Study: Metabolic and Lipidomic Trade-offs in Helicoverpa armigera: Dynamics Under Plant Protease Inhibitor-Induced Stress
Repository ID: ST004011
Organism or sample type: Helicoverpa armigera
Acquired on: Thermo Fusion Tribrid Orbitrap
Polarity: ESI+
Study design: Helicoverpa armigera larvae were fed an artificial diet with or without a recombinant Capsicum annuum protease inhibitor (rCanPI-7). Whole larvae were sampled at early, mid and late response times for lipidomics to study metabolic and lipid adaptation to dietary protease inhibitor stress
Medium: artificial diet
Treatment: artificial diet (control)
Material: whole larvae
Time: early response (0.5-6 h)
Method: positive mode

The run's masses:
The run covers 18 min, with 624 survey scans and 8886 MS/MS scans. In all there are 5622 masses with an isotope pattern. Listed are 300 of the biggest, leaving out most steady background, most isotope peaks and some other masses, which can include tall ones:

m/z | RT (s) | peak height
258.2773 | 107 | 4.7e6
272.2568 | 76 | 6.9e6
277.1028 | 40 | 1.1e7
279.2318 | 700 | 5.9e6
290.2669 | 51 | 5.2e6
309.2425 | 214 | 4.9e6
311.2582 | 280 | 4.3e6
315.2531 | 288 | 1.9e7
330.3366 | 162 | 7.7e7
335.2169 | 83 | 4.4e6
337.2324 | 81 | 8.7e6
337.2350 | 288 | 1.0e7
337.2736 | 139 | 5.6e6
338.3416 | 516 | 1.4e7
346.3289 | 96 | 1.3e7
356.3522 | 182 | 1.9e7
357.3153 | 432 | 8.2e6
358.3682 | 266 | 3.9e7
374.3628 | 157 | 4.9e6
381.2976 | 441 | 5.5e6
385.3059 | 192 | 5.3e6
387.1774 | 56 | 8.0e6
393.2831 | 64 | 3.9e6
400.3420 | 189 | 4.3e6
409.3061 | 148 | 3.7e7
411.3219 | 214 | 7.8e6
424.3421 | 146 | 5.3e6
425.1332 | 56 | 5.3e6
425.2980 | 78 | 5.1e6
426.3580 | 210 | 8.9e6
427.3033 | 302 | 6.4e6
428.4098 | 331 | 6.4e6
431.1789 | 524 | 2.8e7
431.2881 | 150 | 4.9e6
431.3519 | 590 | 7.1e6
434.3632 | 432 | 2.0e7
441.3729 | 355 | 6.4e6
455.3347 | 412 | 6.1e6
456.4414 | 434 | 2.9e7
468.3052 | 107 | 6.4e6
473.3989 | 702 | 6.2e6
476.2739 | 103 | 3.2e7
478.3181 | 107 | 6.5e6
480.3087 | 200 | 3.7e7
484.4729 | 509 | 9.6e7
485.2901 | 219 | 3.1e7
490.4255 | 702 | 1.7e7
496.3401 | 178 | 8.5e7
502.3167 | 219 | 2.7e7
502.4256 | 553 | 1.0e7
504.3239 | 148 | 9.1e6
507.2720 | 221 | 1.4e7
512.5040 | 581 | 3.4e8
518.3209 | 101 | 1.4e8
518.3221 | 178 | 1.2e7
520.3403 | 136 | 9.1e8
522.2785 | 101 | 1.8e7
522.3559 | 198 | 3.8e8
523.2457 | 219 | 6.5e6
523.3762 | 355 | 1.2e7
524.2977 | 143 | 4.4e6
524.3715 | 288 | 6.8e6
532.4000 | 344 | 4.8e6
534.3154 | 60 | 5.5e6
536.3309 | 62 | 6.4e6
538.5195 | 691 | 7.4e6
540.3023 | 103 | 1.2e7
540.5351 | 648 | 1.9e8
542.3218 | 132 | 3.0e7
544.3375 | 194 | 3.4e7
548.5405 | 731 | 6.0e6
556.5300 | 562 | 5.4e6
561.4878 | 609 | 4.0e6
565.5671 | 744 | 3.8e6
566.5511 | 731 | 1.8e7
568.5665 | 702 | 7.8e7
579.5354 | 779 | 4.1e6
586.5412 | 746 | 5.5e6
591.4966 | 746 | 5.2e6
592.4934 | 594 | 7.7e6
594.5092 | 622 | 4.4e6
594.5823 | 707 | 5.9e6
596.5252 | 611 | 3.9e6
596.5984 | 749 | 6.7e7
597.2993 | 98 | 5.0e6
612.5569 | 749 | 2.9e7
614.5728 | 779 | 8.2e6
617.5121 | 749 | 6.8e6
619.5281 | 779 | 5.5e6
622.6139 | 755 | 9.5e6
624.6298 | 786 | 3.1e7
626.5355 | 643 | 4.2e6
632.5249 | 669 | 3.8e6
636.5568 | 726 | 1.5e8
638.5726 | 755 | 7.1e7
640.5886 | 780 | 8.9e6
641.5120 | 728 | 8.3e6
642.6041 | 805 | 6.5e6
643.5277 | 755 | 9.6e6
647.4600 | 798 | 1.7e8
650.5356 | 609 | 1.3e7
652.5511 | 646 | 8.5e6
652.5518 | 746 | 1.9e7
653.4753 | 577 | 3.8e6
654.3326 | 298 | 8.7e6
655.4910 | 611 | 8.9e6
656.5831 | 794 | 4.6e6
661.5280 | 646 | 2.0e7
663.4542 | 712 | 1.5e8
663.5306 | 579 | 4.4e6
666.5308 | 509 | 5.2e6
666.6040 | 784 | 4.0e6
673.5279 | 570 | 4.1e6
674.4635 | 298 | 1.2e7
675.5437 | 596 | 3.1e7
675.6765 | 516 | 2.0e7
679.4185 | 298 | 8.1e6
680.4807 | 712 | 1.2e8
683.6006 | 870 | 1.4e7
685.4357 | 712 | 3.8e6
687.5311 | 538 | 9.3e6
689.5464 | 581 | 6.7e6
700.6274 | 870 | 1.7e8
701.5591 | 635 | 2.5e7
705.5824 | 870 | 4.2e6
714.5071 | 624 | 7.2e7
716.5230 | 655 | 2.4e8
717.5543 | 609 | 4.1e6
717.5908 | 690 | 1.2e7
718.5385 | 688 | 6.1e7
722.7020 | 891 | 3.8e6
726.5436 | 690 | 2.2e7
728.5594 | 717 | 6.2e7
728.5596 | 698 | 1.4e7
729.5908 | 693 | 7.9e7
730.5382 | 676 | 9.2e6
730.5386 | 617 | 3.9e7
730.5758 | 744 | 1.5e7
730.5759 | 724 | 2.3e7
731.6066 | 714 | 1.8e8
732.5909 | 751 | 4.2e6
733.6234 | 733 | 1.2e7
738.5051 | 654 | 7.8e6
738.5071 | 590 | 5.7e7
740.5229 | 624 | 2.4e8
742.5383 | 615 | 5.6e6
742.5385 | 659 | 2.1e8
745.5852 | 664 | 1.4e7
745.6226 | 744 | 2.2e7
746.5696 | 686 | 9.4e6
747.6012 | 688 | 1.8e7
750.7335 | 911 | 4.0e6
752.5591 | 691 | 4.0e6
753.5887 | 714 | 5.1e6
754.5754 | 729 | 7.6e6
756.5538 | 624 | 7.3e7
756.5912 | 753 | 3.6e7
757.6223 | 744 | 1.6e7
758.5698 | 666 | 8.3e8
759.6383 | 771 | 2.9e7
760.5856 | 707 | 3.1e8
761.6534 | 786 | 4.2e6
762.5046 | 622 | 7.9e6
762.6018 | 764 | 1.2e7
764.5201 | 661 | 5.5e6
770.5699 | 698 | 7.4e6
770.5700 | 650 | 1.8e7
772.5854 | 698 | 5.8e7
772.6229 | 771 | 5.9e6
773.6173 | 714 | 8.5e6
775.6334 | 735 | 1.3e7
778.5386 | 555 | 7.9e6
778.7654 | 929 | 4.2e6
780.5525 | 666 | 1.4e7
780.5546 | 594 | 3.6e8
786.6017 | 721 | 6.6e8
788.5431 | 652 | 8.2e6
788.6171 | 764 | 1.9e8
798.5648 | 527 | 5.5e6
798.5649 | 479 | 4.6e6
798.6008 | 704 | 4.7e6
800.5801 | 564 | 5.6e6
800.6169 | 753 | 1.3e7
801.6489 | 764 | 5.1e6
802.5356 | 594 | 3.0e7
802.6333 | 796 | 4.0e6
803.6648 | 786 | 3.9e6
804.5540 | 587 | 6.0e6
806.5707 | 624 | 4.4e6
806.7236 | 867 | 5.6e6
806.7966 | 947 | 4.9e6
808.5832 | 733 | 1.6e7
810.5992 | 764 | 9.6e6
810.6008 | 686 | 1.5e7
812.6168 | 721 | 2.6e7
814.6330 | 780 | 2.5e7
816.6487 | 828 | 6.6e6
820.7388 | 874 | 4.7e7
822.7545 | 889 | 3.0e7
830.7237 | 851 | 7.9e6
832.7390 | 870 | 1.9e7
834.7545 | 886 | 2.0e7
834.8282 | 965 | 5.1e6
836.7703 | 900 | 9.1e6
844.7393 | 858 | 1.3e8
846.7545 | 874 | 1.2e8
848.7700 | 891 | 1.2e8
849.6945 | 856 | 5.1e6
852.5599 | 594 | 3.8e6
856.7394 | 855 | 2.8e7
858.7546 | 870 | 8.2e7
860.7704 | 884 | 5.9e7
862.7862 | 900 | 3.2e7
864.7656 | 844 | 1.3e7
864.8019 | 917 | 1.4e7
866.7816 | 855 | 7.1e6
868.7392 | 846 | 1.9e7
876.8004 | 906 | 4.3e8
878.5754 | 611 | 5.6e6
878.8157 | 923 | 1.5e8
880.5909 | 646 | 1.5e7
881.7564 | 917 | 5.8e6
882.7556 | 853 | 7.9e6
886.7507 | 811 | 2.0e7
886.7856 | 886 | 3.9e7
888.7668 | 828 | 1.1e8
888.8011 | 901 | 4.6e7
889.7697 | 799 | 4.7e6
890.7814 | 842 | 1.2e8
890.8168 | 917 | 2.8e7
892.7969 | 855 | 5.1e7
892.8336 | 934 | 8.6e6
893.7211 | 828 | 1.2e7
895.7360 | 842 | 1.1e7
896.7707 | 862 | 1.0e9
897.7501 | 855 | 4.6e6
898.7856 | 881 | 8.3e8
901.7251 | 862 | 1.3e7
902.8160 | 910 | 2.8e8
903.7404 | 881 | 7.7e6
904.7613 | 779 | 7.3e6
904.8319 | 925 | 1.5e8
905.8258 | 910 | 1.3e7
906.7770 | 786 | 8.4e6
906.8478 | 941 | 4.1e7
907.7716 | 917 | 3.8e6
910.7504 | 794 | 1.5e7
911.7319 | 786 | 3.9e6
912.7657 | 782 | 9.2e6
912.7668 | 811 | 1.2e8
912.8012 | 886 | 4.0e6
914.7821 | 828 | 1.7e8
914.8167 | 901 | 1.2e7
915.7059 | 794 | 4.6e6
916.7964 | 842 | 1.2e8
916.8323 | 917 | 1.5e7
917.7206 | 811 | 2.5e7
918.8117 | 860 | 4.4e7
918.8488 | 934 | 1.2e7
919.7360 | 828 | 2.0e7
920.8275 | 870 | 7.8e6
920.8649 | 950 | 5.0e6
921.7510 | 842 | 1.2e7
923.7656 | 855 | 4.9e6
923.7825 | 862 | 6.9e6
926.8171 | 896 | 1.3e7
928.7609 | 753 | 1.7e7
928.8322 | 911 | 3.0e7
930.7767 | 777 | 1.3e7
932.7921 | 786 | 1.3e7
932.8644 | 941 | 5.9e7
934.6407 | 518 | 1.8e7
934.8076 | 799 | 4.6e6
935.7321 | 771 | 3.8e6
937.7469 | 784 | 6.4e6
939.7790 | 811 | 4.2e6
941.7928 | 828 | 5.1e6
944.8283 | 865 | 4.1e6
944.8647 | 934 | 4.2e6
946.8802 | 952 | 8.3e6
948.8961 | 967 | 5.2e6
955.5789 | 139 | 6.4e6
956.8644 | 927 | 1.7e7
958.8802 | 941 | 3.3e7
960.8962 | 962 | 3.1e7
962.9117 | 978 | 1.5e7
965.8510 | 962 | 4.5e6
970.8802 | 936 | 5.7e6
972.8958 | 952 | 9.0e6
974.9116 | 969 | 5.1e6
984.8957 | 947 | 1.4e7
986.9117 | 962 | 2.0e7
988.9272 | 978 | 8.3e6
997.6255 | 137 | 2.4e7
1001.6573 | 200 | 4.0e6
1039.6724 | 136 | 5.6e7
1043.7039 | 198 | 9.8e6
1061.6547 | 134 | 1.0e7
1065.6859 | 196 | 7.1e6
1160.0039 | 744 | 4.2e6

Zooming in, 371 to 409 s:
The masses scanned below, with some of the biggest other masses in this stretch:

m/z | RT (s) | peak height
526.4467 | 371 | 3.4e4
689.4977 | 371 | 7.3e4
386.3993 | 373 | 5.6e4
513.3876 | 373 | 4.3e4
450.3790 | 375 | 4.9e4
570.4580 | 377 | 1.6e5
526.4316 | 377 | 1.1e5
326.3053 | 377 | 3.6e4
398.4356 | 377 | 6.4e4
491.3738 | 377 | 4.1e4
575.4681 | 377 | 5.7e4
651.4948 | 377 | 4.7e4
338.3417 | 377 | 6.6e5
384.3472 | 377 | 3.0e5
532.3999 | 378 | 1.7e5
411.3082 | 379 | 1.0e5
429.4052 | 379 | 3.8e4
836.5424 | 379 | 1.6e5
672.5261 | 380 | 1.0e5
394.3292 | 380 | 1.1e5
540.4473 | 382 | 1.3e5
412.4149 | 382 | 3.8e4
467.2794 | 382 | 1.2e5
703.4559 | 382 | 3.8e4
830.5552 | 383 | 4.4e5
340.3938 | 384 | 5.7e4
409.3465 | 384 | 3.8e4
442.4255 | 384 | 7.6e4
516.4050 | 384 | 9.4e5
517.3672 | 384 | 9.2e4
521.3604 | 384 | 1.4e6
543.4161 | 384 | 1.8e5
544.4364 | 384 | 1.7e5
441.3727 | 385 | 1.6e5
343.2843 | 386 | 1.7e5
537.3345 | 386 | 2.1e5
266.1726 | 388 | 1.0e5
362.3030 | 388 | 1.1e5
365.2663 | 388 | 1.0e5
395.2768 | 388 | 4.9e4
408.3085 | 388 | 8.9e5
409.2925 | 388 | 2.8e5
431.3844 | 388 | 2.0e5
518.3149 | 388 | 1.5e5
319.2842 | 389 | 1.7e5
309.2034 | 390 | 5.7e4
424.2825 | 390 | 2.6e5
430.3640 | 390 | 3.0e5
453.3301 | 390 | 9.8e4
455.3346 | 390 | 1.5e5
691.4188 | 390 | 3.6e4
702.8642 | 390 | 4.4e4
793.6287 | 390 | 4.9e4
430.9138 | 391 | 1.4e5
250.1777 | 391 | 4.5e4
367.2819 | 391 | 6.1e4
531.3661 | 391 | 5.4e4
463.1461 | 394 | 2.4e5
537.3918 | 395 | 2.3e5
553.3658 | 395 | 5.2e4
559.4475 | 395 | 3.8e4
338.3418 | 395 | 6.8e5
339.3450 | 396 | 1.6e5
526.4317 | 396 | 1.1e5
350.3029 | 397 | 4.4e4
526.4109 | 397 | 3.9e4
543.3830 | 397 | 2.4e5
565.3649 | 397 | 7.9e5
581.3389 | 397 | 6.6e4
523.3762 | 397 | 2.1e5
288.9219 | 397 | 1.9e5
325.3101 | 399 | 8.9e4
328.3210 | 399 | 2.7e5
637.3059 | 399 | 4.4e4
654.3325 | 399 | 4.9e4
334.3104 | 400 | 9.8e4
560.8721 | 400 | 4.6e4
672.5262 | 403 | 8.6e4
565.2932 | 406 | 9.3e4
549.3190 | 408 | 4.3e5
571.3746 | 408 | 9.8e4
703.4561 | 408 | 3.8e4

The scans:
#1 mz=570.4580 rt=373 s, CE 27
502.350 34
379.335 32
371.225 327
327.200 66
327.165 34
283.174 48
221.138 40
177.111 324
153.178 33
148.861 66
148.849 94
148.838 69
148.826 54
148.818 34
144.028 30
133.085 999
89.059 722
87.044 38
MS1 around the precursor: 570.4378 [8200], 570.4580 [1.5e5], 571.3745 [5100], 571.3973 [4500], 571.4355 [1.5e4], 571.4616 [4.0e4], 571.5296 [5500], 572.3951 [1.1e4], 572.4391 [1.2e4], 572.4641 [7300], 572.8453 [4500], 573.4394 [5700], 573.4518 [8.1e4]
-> C29H64NO9+; most likely C29H60O9 as [M+NH4]+. No structure assigned. Likely class: Organooxygen compounds.
Candidates for C29H60O9 [M+NH4]+, with the chance of each:
  0.26 CCCCCCCCCCCC(C)OCCOCCOCCOCCOCCOCCOCCOCCO
  0.14 CCCCCCCCCCCCCOCCOCCOCCOCCOCCOCCOCCOCCO
  0.04 CCCCCCCCCCC(CC)OCCOCCOCCOCCOCCOCCOCCOCCO (in silico)
  0.03 CCCCCCC(CCCCCC)OCCOCCOCCOCCOCCOCCOCCOCCO (in silico)
  0.53 not listed
Annotated peaks:
  m/z 371.225 C16H35O9+ (C13H29N lost)
  m/z 327.200 C14H31O8+
  m/z 283.174 C12H27O7+
  m/z 177.111 C8H17O4+
  m/z 133.085 C6H13O3+
  m/z 89.059 C4H9O2+

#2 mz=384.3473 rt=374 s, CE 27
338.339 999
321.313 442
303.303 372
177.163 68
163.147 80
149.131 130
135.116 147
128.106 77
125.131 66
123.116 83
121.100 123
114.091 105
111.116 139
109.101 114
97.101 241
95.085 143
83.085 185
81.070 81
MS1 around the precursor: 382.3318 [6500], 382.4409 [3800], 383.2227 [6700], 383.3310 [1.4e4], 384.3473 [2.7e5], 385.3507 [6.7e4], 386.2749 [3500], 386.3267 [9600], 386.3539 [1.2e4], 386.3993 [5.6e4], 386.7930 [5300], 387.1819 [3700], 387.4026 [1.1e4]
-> C23H46NO3+; most likely C23H45NO3 as [M+H]+. No structure assigned.
Candidates for C23H45NO3 [M+H]+, with the chance of each:
  0.14 23-amino-23-oxotricosanoic acid, NC(=O)CCCCCCCCCCCCCCCCCCCCCC(=O)O
  0.86 not listed
Annotated peaks:
  m/z 338.339 C22H44NO+ (CH2O2 lost)
  m/z 321.313 C22H41O+ (CH5NO2 lost)
  m/z 303.303 C22H39+
  m/z 177.163 C13H21+
  m/z 163.147 C12H19+
  m/z 149.131 C11H17+
  m/z 135.116 C10H15+
  m/z 128.106 C7H14NO+
  m/z 125.131 C9H17+
  m/z 123.116 C9H15+
  m/z 121.100 C9H13+
  m/z 114.091 C6H12NO+
  m/z 111.116 C8H15+
  m/z 109.101 C8H13+
  m/z 97.101 C7H13+
  m/z 95.085 C7H11+
  m/z 83.085 C6H11+
  m/z 81.070 C6H9+

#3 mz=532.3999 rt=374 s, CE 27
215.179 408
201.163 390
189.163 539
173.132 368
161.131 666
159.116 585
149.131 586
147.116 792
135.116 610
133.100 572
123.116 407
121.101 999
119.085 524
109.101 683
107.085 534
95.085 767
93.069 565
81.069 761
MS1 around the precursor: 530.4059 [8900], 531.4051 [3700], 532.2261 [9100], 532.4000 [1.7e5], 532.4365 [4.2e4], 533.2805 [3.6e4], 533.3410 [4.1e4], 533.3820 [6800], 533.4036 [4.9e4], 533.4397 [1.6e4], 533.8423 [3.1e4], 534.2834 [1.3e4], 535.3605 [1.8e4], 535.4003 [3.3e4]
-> C32H54NO5+; most likely C32H50O5 as [M+NH4]+. No structure assigned.
Annotated peaks:
  m/z 215.179 C16H23+
  m/z 201.163 C15H21+
  m/z 189.163 C14H21+
  m/z 173.132 C13H17+
  m/z 161.131 C12H17+
  m/z 159.116 C12H15+
  m/z 149.131 C11H17+
  m/z 147.116 C11H15+
  m/z 135.116 C10H15+
  m/z 133.100 C10H13+
  m/z 123.116 C9H15+
  m/z 121.101 C9H13+
  m/z 119.085 C9H11+
  m/z 109.101 C8H13+
  m/z 107.085 C8H11+
  m/z 95.085 C7H11+
  m/z 93.069 C7H9+
  m/z 81.069 C6H9+

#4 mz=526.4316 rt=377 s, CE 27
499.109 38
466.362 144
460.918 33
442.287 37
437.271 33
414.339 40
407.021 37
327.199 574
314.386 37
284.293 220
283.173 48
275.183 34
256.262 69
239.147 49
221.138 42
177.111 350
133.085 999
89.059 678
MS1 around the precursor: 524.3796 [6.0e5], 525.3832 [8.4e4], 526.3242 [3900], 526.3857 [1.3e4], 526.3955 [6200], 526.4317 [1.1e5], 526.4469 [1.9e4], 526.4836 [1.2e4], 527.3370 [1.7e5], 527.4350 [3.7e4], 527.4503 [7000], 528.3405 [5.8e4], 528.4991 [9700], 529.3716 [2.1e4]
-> Ion formula C27H60NO8+; adduct and structure open. Likely class: Organooxygen compounds.
Annotated peaks:
  m/z 327.199 C14H31O8+ (C13H29N lost)
  m/z 284.293 C18H38NO+
  m/z 283.173 C12H27O7+
  m/z 256.262 C16H34NO+
  m/z 239.147 C10H23O6+

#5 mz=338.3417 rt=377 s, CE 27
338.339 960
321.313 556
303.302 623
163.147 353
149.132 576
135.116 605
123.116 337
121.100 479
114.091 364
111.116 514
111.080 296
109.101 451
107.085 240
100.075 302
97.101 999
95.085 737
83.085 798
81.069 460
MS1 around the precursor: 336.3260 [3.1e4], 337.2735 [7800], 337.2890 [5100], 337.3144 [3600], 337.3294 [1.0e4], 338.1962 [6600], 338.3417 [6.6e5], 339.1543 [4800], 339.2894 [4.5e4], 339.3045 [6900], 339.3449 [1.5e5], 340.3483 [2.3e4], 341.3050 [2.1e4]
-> Ion formula C22H44NO+; adduct and structure open. Likely class: Fatty Acyls.
Annotated peaks:
  m/z 338.339 C22H44NO+ (precursor)
  m/z 321.313 C22H41O+ (NH3 lost)
  m/z 303.302 C22H39+ (H2O + NH3 lost)
  m/z 163.147 C12H19+
  m/z 149.132 C11H17+
  m/z 135.116 C10H15+
  m/z 123.116 C9H15+
  m/z 121.100 C9H13+
  m/z 114.091 C6H12NO+
  m/z 111.116 C8H15+
  m/z 111.080 C7H11O+
  m/z 109.101 C8H13+
  m/z 107.085 C8H11+
  m/z 100.075 C5H10NO+
  m/z 97.101 C7H13+
  m/z 95.085 C7H11+
  m/z 83.085 C6H11+
  m/z 81.069 C6H9+

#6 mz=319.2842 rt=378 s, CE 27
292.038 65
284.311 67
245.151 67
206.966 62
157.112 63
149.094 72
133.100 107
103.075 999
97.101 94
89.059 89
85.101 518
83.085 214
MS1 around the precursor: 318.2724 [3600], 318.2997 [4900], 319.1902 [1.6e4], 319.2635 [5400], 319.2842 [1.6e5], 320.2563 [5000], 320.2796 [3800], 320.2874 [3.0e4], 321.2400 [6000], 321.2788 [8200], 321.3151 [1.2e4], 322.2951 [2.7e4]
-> C18H39O4+; most likely C18H38O4 as [M+H]+. No structure assigned.
Candidates for C18H38O4 [M+H]+, with the chance of each:
  0.11 1-[2-[2-(2-methoxyethoxy)ethoxy]ethoxy]undecane, CCCCCCCCCCCOCCOCCOCCOC
  0.89 not listed
Annotated peaks:
  m/z 133.100 C10H13+
  m/z 103.075 C5H11O2+
  m/z 97.101 C7H13+
  m/z 85.101 C6H13+
  m/z 83.085 C6H11+

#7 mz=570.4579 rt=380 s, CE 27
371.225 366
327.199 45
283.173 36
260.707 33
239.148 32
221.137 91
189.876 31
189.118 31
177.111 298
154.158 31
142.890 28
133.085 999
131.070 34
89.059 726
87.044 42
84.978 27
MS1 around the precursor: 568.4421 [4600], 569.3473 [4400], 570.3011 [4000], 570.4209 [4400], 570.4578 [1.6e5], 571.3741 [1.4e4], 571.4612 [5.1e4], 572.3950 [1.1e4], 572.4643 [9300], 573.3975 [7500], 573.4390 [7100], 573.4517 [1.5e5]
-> C29H64NO9+; most likely C29H60O9 as [M+NH4]+. No structure assigned. Likely class: Organooxygen compounds.
Candidates for C29H60O9 [M+NH4]+, with the chance of each:
  0.26 CCCCCCCCCCCC(C)OCCOCCOCCOCCOCCOCCOCCOCCO
  0.14 CCCCCCCCCCCCCOCCOCCOCCOCCOCCOCCOCCOCCO
  0.04 CCCCCCCCCCC(CC)OCCOCCOCCOCCOCCOCCOCCOCCO (in silico)
  0.03 CCCCCCC(CCCCCC)OCCOCCOCCOCCOCCOCCOCCOCCO (in silico)
  0.53 not listed
Annotated peaks:
  m/z 371.225 C16H35O9+ (C13H29N lost)
  m/z 327.199 C14H31O8+
  m/z 221.137 C10H21O5+
  m/z 177.111 C8H17O4+
  m/z 133.085 C6H13O3+
  m/z 89.059 C4H9O2+
  m/z 87.044 C4H7O2+

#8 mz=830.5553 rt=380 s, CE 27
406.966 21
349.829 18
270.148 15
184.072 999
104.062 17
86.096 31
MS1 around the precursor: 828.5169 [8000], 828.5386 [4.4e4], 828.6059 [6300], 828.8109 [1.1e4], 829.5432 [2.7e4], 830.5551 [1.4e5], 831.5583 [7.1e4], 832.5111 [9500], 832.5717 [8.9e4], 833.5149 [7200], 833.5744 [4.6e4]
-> Best ion formula, uncertain: C44H81NO11P+.
Annotated peaks:
  m/z 184.072 C5H15NO4P+

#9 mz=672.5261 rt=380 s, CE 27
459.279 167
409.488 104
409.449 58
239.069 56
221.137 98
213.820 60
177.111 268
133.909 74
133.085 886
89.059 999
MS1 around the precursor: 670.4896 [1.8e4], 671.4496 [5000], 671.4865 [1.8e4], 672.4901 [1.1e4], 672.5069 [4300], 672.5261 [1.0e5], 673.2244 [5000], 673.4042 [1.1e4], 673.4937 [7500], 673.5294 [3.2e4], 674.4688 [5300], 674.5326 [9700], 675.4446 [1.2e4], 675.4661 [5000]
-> C34H74NO11+; most likely C34H70O11 as [M+NH4]+. No structure assigned. Likely class: Organooxygen compounds.
Candidates for C34H70O11 [M+NH4]+, with the chance of each:
  0.28 CCCCCCCCCCCCCCOCCOCCOCCOCCOCCOCCOCCOCCOCCOCCO
  0.05 CCCCCCCCCCCCC(C)OCCOCCOCCOCCOCCOCCOCCOCCOCCOCCO (in silico)
  0.67 not listed
Annotated peaks:
  m/z 459.279 C20H43O11+
  m/z 221.137 C10H21O5+
  m/z 177.111 C8H17O4+
  m/z 133.085 C6H13O3+
  m/z 89.059 C4H9O2+

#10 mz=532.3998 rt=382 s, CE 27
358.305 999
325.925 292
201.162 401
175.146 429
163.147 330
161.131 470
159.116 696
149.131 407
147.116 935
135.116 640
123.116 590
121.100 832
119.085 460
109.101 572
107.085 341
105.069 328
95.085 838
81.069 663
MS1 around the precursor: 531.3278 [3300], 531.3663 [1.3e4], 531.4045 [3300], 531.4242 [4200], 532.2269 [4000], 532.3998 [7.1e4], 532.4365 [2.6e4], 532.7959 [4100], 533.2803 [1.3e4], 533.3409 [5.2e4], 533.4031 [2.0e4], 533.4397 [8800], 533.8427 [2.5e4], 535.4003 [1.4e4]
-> Ion formula C32H54NO5+; adduct and structure open.
Annotated peaks:
  m/z 201.162 C15H21+
  m/z 175.146 C13H19+
  m/z 163.147 C12H19+
  m/z 161.131 C12H17+
  m/z 159.116 C12H15+
  m/z 149.131 C11H17+
  m/z 147.116 C11H15+
  m/z 135.116 C10H15+
  m/z 123.116 C9H15+
  m/z 121.100 C9H13+
  m/z 119.085 C9H11+
  m/z 109.101 C8H13+
  m/z 107.085 C8H11+
  m/z 105.069 C8H9+
  m/z 95.085 C7H11+
  m/z 81.069 C6H9+

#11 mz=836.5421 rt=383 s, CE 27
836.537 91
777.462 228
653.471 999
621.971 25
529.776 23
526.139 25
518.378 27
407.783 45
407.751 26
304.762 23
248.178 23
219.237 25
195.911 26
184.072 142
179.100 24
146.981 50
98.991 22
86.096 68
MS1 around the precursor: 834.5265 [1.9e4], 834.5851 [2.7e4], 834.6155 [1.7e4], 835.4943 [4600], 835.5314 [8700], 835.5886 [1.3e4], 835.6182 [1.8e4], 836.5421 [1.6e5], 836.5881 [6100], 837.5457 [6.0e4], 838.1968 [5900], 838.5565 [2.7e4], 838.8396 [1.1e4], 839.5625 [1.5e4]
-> Ion formula C44H80NNaO10P+; adduct and structure open. This ion alone may not settle the call.
Annotated peaks:
  m/z 836.537 C44H80NNaO10P+ (precursor)
  m/z 777.462 C41H71NaO10P+ (C3H9N lost)
  m/z 146.981 C2H5NaO4P+
  m/z 86.096 C5H12N+

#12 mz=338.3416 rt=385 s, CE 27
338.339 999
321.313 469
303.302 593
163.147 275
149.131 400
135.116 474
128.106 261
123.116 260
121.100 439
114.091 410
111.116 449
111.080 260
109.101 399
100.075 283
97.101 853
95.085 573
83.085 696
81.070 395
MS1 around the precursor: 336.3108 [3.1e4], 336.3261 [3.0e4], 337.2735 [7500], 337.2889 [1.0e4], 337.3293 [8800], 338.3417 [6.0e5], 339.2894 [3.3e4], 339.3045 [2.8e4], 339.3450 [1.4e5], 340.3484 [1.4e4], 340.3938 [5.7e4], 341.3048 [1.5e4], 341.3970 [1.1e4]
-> Ion formula C22H44NO+; adduct and structure open. Likely class: Fatty Acyls.
Annotated peaks:
  m/z 338.339 C22H44NO+ (precursor)
  m/z 321.313 C22H41O+ (NH3 lost)
  m/z 303.302 C22H39+ (H2O + NH3 lost)
  m/z 163.147 C12H19+
  m/z 149.131 C11H17+
  m/z 135.116 C10H15+
  m/z 128.106 C7H14NO+
  m/z 123.116 C9H15+
  m/z 121.100 C9H13+
  m/z 114.091 C6H12NO+
  m/z 111.116 C8H15+
  m/z 111.080 C7H11O+
  m/z 109.101 C8H13+
  m/z 100.075 C5H10NO+
  m/z 97.101 C7H13+
  m/z 95.085 C7H11+
  m/z 83.085 C6H11+
  m/z 81.070 C6H9+

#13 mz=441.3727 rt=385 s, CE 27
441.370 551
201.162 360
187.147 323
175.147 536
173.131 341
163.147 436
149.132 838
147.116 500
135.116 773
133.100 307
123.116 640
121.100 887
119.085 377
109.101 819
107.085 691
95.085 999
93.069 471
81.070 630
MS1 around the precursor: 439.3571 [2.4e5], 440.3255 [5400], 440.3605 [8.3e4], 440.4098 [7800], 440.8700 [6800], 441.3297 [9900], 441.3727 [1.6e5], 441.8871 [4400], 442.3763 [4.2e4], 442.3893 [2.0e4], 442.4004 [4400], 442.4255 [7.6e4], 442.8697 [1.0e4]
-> Ion formula C30H49O2+; adduct and structure open. Likely class: Prenol lipids.
Candidates for C30H48O2 [M+H]+, with the chance of each:
  0.08 allobetulone, CC1(C)CCC23CCC4(C)C(CCC5C6(C)CCC(=O)C(C)(C)C6CCC54C)C2C1OC3
  0.04 Betulinaldehyde, C=C(C)C1CCC2(C=O)CCC3(C)C(CCC4C5(C)CCC(O)C(C)(C)C5CCC43C)C12
  0.04 CC1(C)CCC23CCC4(C)C(CCC5C6(C)C(=O)CCC(C)(C)C6CCC54C)C2C1OC3
  0.03 C=C(C=O)C1CCC2(C)CCC3(C)C(CCC4C5(C)CCC(O)C(C)(C)C5CCC43C)C12
  0.81 not listed
Annotated peaks:
  m/z 441.370 C30H49O2+ (precursor)
  m/z 201.162 C15H21+
  m/z 187.147 C14H19+
  m/z 175.147 C13H19+
  m/z 173.131 C13H17+
  m/z 163.147 C12H19+
  m/z 149.132 C11H17+
  m/z 147.116 C11H15+
  m/z 135.116 C10H15+
  m/z 133.100 C10H13+
  m/z 123.116 C9H15+
  m/z 121.100 C9H13+
  m/z 119.085 C9H11+
  m/z 109.101 C8H13+
  m/z 107.085 C8H11+
  m/z 95.085 C7H11+
  m/z 93.069 C7H9+
  m/z 81.070 C6H9+

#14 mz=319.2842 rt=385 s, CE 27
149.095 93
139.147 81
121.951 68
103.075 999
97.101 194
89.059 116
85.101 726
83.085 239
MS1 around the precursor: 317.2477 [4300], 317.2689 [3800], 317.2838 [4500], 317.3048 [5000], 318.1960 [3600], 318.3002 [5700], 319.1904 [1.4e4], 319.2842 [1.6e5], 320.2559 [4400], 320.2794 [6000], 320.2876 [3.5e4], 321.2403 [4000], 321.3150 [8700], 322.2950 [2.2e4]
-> C18H39O4+; most likely C18H38O4 as [M+H]+. No structure assigned. Likely class: Organooxygen compounds.
Candidates for C18H38O4 [M+H]+, with the chance of each:
  0.11 1-[2-[2-(2-methoxyethoxy)ethoxy]ethoxy]undecane, CCCCCCCCCCCOCCOCCOCCOC
  0.89 not listed
Annotated peaks:
  m/z 139.147 C10H19+
  m/z 103.075 C5H11O2+
  m/z 97.101 C7H13+
  m/z 85.101 C6H13+
  m/z 83.085 C6H11+

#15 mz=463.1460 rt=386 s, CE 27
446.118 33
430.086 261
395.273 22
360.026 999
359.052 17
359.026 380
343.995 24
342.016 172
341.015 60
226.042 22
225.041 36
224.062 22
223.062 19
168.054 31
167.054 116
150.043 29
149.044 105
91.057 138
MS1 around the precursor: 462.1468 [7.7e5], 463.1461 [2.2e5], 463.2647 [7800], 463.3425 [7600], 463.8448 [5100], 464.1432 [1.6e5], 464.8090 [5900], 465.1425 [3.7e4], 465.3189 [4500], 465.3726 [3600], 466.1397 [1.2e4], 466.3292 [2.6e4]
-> Likely siloxane background ion.

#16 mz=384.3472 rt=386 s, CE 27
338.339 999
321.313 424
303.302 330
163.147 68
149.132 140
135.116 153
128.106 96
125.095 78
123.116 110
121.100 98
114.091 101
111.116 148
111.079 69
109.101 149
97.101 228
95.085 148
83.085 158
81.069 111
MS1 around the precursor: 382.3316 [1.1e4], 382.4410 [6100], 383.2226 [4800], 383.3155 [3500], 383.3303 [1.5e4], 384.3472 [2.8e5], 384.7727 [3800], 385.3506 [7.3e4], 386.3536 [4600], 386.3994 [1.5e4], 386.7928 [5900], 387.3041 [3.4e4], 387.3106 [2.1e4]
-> C23H46NO3+; most likely C23H45NO3 as [M+H]+. No structure assigned.
Candidates for C23H45NO3 [M+H]+, with the chance of each:
  0.14 23-amino-23-oxotricosanoic acid, NC(=O)CCCCCCCCCCCCCCCCCCCCCC(=O)O
  0.86 not listed
Annotated peaks:
  m/z 338.339 C22H44NO+ (CH2O2 lost)
  m/z 321.313 C22H41O+ (CH5NO2 lost)
  m/z 303.302 C22H39+
  m/z 163.147 C12H19+
  m/z 149.132 C11H17+
  m/z 135.116 C10H15+
  m/z 128.106 C7H14NO+
  m/z 125.095 C8H13O+
  m/z 123.116 C9H15+
  m/z 121.100 C9H13+
  m/z 114.091 C6H12NO+
  m/z 111.116 C8H15+
  m/z 111.079 C7H11O+
  m/z 109.101 C8H13+
  m/z 97.101 C7H13+
  m/z 95.085 C7H11+
  m/z 83.085 C6H11+
  m/z 81.069 C6H9+

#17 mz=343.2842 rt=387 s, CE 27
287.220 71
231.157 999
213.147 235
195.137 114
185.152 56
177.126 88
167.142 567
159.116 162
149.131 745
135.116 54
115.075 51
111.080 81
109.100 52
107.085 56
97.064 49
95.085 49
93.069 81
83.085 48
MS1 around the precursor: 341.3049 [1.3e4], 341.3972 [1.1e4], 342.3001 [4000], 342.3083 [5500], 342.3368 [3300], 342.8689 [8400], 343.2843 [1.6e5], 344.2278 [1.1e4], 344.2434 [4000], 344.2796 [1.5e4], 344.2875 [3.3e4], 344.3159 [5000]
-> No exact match. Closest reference: Dibutyl sebacate, CCCCOC(=O)CCCCCCCCC(=O)OCCCC ([M+H]+ 315.2530), shifted by +28.0313 (+C2H4). So [M+H]+ of C20H38O4. Treat the relationship as a lead only.
Annotated peaks:
  m/z 287.220 C16H31O4+ (C4H8 lost)
  m/z 231.157 C12H23O4+ (C8H16 lost)
  m/z 213.147 C12H21O3+ (C8H18O lost)
  m/z 185.152 C11H21O2+ (C9H18O2 lost)
  m/z 177.126 C12H17O+
  m/z 167.142 C11H19O+ (C9H20O3 lost)
  m/z 159.116 C12H15+
  m/z 149.131 C11H17+
  m/z 135.116 C10H15+
  m/z 111.080 C7H11O+
  m/z 109.100 C8H13+
  m/z 107.085 C8H11+
  m/z 97.064 C6H9O+
  m/z 95.085 C7H11+
  m/z 93.069 C7H9+
  m/z 83.085 C6H11+

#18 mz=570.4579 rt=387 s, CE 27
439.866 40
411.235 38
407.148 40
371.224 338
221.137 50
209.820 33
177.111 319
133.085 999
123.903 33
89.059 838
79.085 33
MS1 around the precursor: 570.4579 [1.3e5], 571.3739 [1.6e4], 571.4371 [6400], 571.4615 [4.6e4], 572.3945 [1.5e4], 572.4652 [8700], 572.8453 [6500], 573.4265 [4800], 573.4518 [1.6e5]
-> C29H64NO9+; most likely C29H60O9 as [M+NH4]+. No structure assigned.
Candidates for C29H60O9 [M+NH4]+, with the chance of each:
  0.26 CCCCCCCCCCCC(C)OCCOCCOCCOCCOCCOCCOCCOCCO
  0.14 CCCCCCCCCCCCCOCCOCCOCCOCCOCCOCCOCCOCCO
  0.04 CCCCCCCCCCC(CC)OCCOCCOCCOCCOCCOCCOCCOCCO (in silico)
  0.03 CCCCCCC(CCCCCC)OCCOCCOCCOCCOCCOCCOCCOCCO (in silico)
  0.53 not listed
Annotated peaks:
  m/z 371.224 C16H35O9+ (C13H29N lost)
  m/z 221.137 C10H21O5+
  m/z 177.111 C8H17O4+
  m/z 133.085 C6H13O3+
  m/z 89.059 C4H9O2+

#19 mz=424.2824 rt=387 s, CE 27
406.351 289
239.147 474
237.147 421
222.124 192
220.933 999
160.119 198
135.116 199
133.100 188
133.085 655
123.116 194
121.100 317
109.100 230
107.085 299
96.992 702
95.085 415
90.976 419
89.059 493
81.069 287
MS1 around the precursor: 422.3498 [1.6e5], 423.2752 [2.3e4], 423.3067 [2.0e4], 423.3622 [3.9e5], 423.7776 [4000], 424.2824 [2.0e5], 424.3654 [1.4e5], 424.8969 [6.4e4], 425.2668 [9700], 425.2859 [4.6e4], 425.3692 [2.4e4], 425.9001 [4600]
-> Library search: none. No formula scored well. Small ions: 135.116 C10H15+, 133.100 C10H13+, 133.085 C6H13O3+, 123.116 C9H15+, 121.100 C9H13+, 109.100 C8H13+, 107.085 C8H11+, 95.085 C7H11+, 89.059 C4H9O2+, 81.069 C6H9+. Often a marker: 133.085 (polyethylene glycol unit), 89.059 (polyethylene glycol unit); isomers are possible.

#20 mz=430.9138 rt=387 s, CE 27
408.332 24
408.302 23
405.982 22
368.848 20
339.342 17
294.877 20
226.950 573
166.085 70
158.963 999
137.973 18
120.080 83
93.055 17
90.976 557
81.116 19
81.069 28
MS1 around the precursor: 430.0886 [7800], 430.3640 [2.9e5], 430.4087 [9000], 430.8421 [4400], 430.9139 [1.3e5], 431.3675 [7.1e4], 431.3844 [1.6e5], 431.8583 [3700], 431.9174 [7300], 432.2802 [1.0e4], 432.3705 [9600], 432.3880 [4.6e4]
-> Likely salt cluster ion. The spectrum may be mixed.

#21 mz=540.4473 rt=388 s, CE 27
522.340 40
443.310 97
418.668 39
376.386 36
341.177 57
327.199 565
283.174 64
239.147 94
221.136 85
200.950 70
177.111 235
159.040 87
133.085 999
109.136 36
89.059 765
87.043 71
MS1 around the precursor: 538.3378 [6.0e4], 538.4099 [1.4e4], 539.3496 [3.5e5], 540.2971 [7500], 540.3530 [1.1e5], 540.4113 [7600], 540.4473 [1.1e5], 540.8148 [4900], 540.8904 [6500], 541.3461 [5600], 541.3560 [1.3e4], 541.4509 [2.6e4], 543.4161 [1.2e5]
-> Tentatively CCCCCCCCCCCCCCOCCOCCOCCOCCOCCOCCOCCO or a related isomer (C28H58O8, [M+NH4]+). Likely class: Organooxygen compounds. The spectrum may be mixed.
Annotated peaks:
  m/z 327.199 C14H31O8+
  m/z 283.174 C12H27O7+
  m/z 239.147 C10H23O6+
  m/z 87.043 C4H7O2+

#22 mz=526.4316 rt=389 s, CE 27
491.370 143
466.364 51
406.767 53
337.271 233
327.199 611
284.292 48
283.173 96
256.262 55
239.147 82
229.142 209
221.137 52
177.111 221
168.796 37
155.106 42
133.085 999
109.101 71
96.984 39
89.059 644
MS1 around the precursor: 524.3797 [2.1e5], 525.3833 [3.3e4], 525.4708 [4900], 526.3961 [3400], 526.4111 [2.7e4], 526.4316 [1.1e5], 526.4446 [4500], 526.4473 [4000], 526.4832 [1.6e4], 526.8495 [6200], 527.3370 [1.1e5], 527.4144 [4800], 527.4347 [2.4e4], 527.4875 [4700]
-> C27H60NO8+; most likely C27H56O8 as [M+NH4]+. No structure assigned. Likely class: Organooxygen compounds.
Candidates for C27H56O8 [M+NH4]+, with the chance of each:
  0.13 CCCCCCCCCCCCCOCCOCCOCCOCCOCCOCCOCCO
  0.04 CCCCCCCCCCCC(C)OCCOCCOCCOCCOCCOCCOCCO (in silico)
  0.83 not listed
Annotated peaks:
  m/z 327.199 C14H31O8+ (C13H29N lost)
  m/z 284.292 C18H38NO+
  m/z 283.173 C12H27O7+
  m/z 256.262 C16H34NO+
  m/z 239.147 C10H23O6+
  m/z 229.142 C12H21O4+
  m/z 155.106 C9H15O2+
  m/z 109.101 C8H13+

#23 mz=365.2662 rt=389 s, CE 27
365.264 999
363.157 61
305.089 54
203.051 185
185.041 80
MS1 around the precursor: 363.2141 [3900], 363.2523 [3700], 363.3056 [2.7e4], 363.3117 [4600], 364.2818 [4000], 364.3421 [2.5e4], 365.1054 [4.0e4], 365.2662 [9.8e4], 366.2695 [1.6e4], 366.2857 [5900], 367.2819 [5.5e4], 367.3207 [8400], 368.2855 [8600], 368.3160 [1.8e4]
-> Elutes with scan 17, and together they fit one molecule, C20H38O4, as [M+H]+ there and [M+Na]+ here. So this ion is probably C20H38NaO4+.

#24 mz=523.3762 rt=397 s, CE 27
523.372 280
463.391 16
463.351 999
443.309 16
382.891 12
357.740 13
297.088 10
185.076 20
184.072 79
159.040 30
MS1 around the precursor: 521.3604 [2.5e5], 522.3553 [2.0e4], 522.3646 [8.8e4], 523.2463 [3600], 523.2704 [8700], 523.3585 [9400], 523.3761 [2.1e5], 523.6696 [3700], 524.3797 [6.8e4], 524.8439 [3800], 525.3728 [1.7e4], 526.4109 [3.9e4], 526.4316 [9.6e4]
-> C32H52NaO4+; most likely C32H52O4 as [M+Na]+. No structure assigned.
Annotated peaks:
  m/z 523.372 C32H52NaO4+ (precursor)
  m/z 463.351 C30H48NaO2+ (C2H4O2 lost)

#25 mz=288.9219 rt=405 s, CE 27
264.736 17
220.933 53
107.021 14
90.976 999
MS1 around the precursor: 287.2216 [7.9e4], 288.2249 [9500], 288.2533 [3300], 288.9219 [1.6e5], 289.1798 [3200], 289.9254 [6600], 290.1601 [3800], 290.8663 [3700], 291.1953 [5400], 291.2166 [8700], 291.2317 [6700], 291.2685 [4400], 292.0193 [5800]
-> Likely inorganic or metal-containing ion.

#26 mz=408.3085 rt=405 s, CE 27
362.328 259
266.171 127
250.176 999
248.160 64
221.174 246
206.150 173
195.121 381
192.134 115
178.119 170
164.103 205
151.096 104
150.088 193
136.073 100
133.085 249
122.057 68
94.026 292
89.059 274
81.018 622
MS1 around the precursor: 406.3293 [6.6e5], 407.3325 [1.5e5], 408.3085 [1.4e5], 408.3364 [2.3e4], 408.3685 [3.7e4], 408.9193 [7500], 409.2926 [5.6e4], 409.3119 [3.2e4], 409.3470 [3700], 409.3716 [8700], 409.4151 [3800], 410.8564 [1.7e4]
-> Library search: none. No formula scored well. Small ions: 151.096 C6H15O4+, 133.085 C6H13O3+, 89.059 C4H9O2+. Often a marker: 133.085 (polyethylene glycol unit), 89.059 (polyethylene glycol unit); isomers are possible.

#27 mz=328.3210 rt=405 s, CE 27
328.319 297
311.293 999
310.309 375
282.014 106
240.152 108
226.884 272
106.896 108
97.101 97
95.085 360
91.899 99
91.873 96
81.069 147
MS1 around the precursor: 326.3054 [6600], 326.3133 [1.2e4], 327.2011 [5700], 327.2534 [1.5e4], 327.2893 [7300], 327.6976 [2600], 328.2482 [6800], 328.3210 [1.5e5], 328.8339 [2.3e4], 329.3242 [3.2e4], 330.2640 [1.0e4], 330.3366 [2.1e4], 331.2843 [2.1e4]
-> C20H42NO2+; most likely C20H41NO2 as [M+H]+. No structure assigned.
Annotated peaks:
  m/z 328.319 C20H42NO2+ (precursor)
  m/z 311.293 C20H39O2+ (NH3 lost)
  m/z 310.309 C20H40NO+ (H2O lost)
  m/z 97.101 C7H13+
  m/z 95.085 C7H11+
  m/z 81.069 C6H9+

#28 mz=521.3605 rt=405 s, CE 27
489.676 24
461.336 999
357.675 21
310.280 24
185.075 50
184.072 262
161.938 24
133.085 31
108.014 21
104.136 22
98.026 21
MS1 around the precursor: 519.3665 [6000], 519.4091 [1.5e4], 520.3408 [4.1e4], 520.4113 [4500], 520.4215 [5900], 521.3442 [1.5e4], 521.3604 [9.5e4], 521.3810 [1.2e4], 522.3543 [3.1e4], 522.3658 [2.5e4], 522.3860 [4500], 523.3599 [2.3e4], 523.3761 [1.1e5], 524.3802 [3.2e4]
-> Best ion formula, uncertain: C32H50NaO4+.
Annotated peaks:
  m/z 461.336 C30H46NaO2+ (C2H4O2 lost)

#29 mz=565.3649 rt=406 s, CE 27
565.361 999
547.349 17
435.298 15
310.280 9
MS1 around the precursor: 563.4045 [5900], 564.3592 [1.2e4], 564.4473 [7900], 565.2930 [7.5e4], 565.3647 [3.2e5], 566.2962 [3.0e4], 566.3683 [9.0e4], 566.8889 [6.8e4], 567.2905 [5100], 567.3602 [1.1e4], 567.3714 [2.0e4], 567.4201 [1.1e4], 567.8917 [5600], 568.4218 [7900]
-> C29H54N2NaO5S+; most likely C29H54N2O5S as [M+Na]+. No structure assigned. Likely class: Fatty Acyls. This ion alone may not settle the call.
Annotated peaks:
  m/z 565.361 C29H54N2NaO5S+ (precursor)
  m/z 547.349 C29H52N2NaO4S+ (H2O lost)
  m/z 435.298 C23H44N2NaO2S+ (C6H10O3 lost)

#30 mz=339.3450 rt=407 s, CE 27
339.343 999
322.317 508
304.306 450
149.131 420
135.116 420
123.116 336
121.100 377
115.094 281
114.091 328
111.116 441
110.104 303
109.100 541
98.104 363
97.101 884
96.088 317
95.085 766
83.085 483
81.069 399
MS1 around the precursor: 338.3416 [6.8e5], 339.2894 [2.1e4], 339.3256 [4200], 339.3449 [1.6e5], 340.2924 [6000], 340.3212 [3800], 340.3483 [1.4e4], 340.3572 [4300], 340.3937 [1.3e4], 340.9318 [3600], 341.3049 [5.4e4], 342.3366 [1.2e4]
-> A weak lead: FA 22:1 amide, C22H43NO, [M+H]+. What was isolated is the M+1 isotope of that ion.

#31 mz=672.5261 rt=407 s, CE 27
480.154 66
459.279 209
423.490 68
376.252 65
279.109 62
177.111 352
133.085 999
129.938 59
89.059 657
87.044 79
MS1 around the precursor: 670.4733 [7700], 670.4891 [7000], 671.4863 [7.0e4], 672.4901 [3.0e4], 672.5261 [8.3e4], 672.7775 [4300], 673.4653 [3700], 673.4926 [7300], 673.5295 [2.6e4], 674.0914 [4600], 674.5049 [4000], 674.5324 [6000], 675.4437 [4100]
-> C34H74NO11+; most likely C34H70O11 as [M+NH4]+. No structure assigned. Likely class: Organooxygen compounds.
Candidates for C34H70O11 [M+NH4]+, with the chance of each:
  0.28 CCCCCCCCCCCCCCOCCOCCOCCOCCOCCOCCOCCOCCOCCOCCO
  0.05 CCCCCCCCCCCCC(C)OCCOCCOCCOCCOCCOCCOCCOCCOCCOCCO (in silico)
  0.67 not listed
Annotated peaks:
  m/z 459.279 C20H43O11+
  m/z 423.490 C30H63+
  m/z 177.111 C8H17O4+
  m/z 133.085 C6H13O3+
  m/z 89.059 C4H9O2+
  m/z 87.044 C4H7O2+

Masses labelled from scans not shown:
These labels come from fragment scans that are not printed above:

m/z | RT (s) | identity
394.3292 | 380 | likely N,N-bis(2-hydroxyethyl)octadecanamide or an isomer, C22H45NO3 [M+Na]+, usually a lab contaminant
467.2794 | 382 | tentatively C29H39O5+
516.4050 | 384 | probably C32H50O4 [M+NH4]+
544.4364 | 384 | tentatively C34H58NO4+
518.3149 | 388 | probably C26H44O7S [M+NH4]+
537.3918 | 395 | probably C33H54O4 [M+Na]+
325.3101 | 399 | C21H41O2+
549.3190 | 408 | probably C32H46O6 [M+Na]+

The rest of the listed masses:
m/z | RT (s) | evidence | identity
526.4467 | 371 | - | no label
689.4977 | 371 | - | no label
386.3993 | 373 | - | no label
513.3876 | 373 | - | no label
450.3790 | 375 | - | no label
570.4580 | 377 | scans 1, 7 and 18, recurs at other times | probably C29H60O9 [M+NH4]+ (perhaps background, or a peak's tail)
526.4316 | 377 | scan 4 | C27H60NO8+
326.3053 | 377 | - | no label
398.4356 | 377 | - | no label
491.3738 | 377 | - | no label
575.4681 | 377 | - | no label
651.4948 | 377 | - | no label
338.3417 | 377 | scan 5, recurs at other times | C22H44NO+ (perhaps background, or a peak's tail)
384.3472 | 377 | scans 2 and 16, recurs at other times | probably C23H45NO3 [M+H]+ (perhaps background, or a peak's tail)
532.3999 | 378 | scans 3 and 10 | probably C32H50O5 [M+NH4]+
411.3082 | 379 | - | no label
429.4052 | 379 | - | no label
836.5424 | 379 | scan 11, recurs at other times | probably C44H80NNaO10P+ (perhaps background, or a peak's tail)
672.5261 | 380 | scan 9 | probably C34H70O11 [M+NH4]+
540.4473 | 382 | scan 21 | tentatively CCCCCCCCCCCCCCOCCOCCOCCOCCOCCOCCOCCO or an isomer, C28H58O8 [M+NH4]+ (the spectrum may be mixed), usually a lab contaminant
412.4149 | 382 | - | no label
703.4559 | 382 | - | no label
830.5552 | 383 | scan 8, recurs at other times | tentatively C44H81NO11P+ (perhaps background, or a peak's tail)
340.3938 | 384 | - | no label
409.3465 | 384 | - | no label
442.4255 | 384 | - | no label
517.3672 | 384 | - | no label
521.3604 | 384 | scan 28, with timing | probably [M+Na]+ of the molecule that gives 516.4050 (C32H50O4)
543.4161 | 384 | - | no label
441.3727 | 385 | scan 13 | C30H49O2+
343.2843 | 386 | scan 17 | probably C20H38O4 [M+H]+
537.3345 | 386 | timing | probably [M+K]+ of the molecule that gives 516.4050 (C32H50O4)
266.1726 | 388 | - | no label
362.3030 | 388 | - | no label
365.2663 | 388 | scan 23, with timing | probably [M+Na]+ of the molecule that gives 343.2843 (C20H38O4)
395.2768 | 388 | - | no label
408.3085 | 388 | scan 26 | no label
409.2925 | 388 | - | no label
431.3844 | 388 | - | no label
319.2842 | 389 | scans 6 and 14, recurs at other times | probably C18H38O4 [M+H]+ (perhaps background, or a peak's tail)
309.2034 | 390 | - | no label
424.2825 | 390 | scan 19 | no label
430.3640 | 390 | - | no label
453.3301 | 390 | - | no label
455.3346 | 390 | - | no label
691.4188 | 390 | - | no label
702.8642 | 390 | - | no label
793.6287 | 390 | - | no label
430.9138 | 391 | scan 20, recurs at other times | probably a salt cluster ion (perhaps background, or a peak's tail)
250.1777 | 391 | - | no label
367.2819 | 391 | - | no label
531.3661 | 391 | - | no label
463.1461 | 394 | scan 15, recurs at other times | probably a siloxane background ion (perhaps background, or a peak's tail)
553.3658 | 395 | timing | probably [M+K]+ of the molecule that gives 537.3918 (C33H54O4)
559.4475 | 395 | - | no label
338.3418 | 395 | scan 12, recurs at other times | C22H44NO+ (perhaps background, or a peak's tail)
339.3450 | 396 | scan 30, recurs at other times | perhaps an isotope peak of C22H44NO+ (perhaps background, or a peak's tail)
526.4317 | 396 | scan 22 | probably C27H56O8 [M+NH4]+
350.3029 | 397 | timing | probably [M+Na]+ of the molecule that gives 328.3210 (C20H41NO2)
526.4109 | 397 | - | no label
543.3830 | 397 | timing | probably [M+H]+ of the molecule that gives 565.3649 (C29H54N2O5S)
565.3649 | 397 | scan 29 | probably C29H54N2O5S [M+Na]+
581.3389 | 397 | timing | probably [M+K]+ of the molecule that gives 565.3649 (C29H54N2O5S)
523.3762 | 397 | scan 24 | probably C32H52O4 [M+Na]+
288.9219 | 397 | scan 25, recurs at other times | probably an inorganic or metal-containing ion (perhaps background, or a peak's tail)
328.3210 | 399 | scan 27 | probably C20H41NO2 [M+H]+
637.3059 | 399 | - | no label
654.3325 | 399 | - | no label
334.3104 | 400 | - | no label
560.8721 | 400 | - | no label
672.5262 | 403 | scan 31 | probably C34H70O11 [M+NH4]+
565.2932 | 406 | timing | probably [M+K]+ of the molecule that gives 549.3190 (C32H46O6)
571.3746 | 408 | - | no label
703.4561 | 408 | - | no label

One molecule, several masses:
- At 384 s, 3 masses probably come from one molecule, C32H50O4: 516.4050 [M+NH4]+, 521.3604 [M+Na]+ and 537.3345 [M+K]+.
- At 386 s, 2 masses probably come from one molecule, C20H38O4: 343.2843 [M+H]+ and 365.2663 [M+Na]+.
- At 395 s, 2 masses probably come from one molecule, C33H54O4: 537.3918 [M+Na]+ and 553.3658 [M+K]+.
- At 397 s, 3 masses probably come from one molecule, C29H54N2O5S: 565.3649 [M+Na]+, 543.3830 [M+H]+ and 581.3389 [M+K]+.
- At 399 s, 2 masses probably come from one molecule, C20H41NO2: 328.3210 [M+H]+ and 350.3029 [M+Na]+.
- At 408 s, 2 masses probably come from one molecule, C32H46O6: 549.3190 [M+Na]+ and 565.2932 [M+K]+.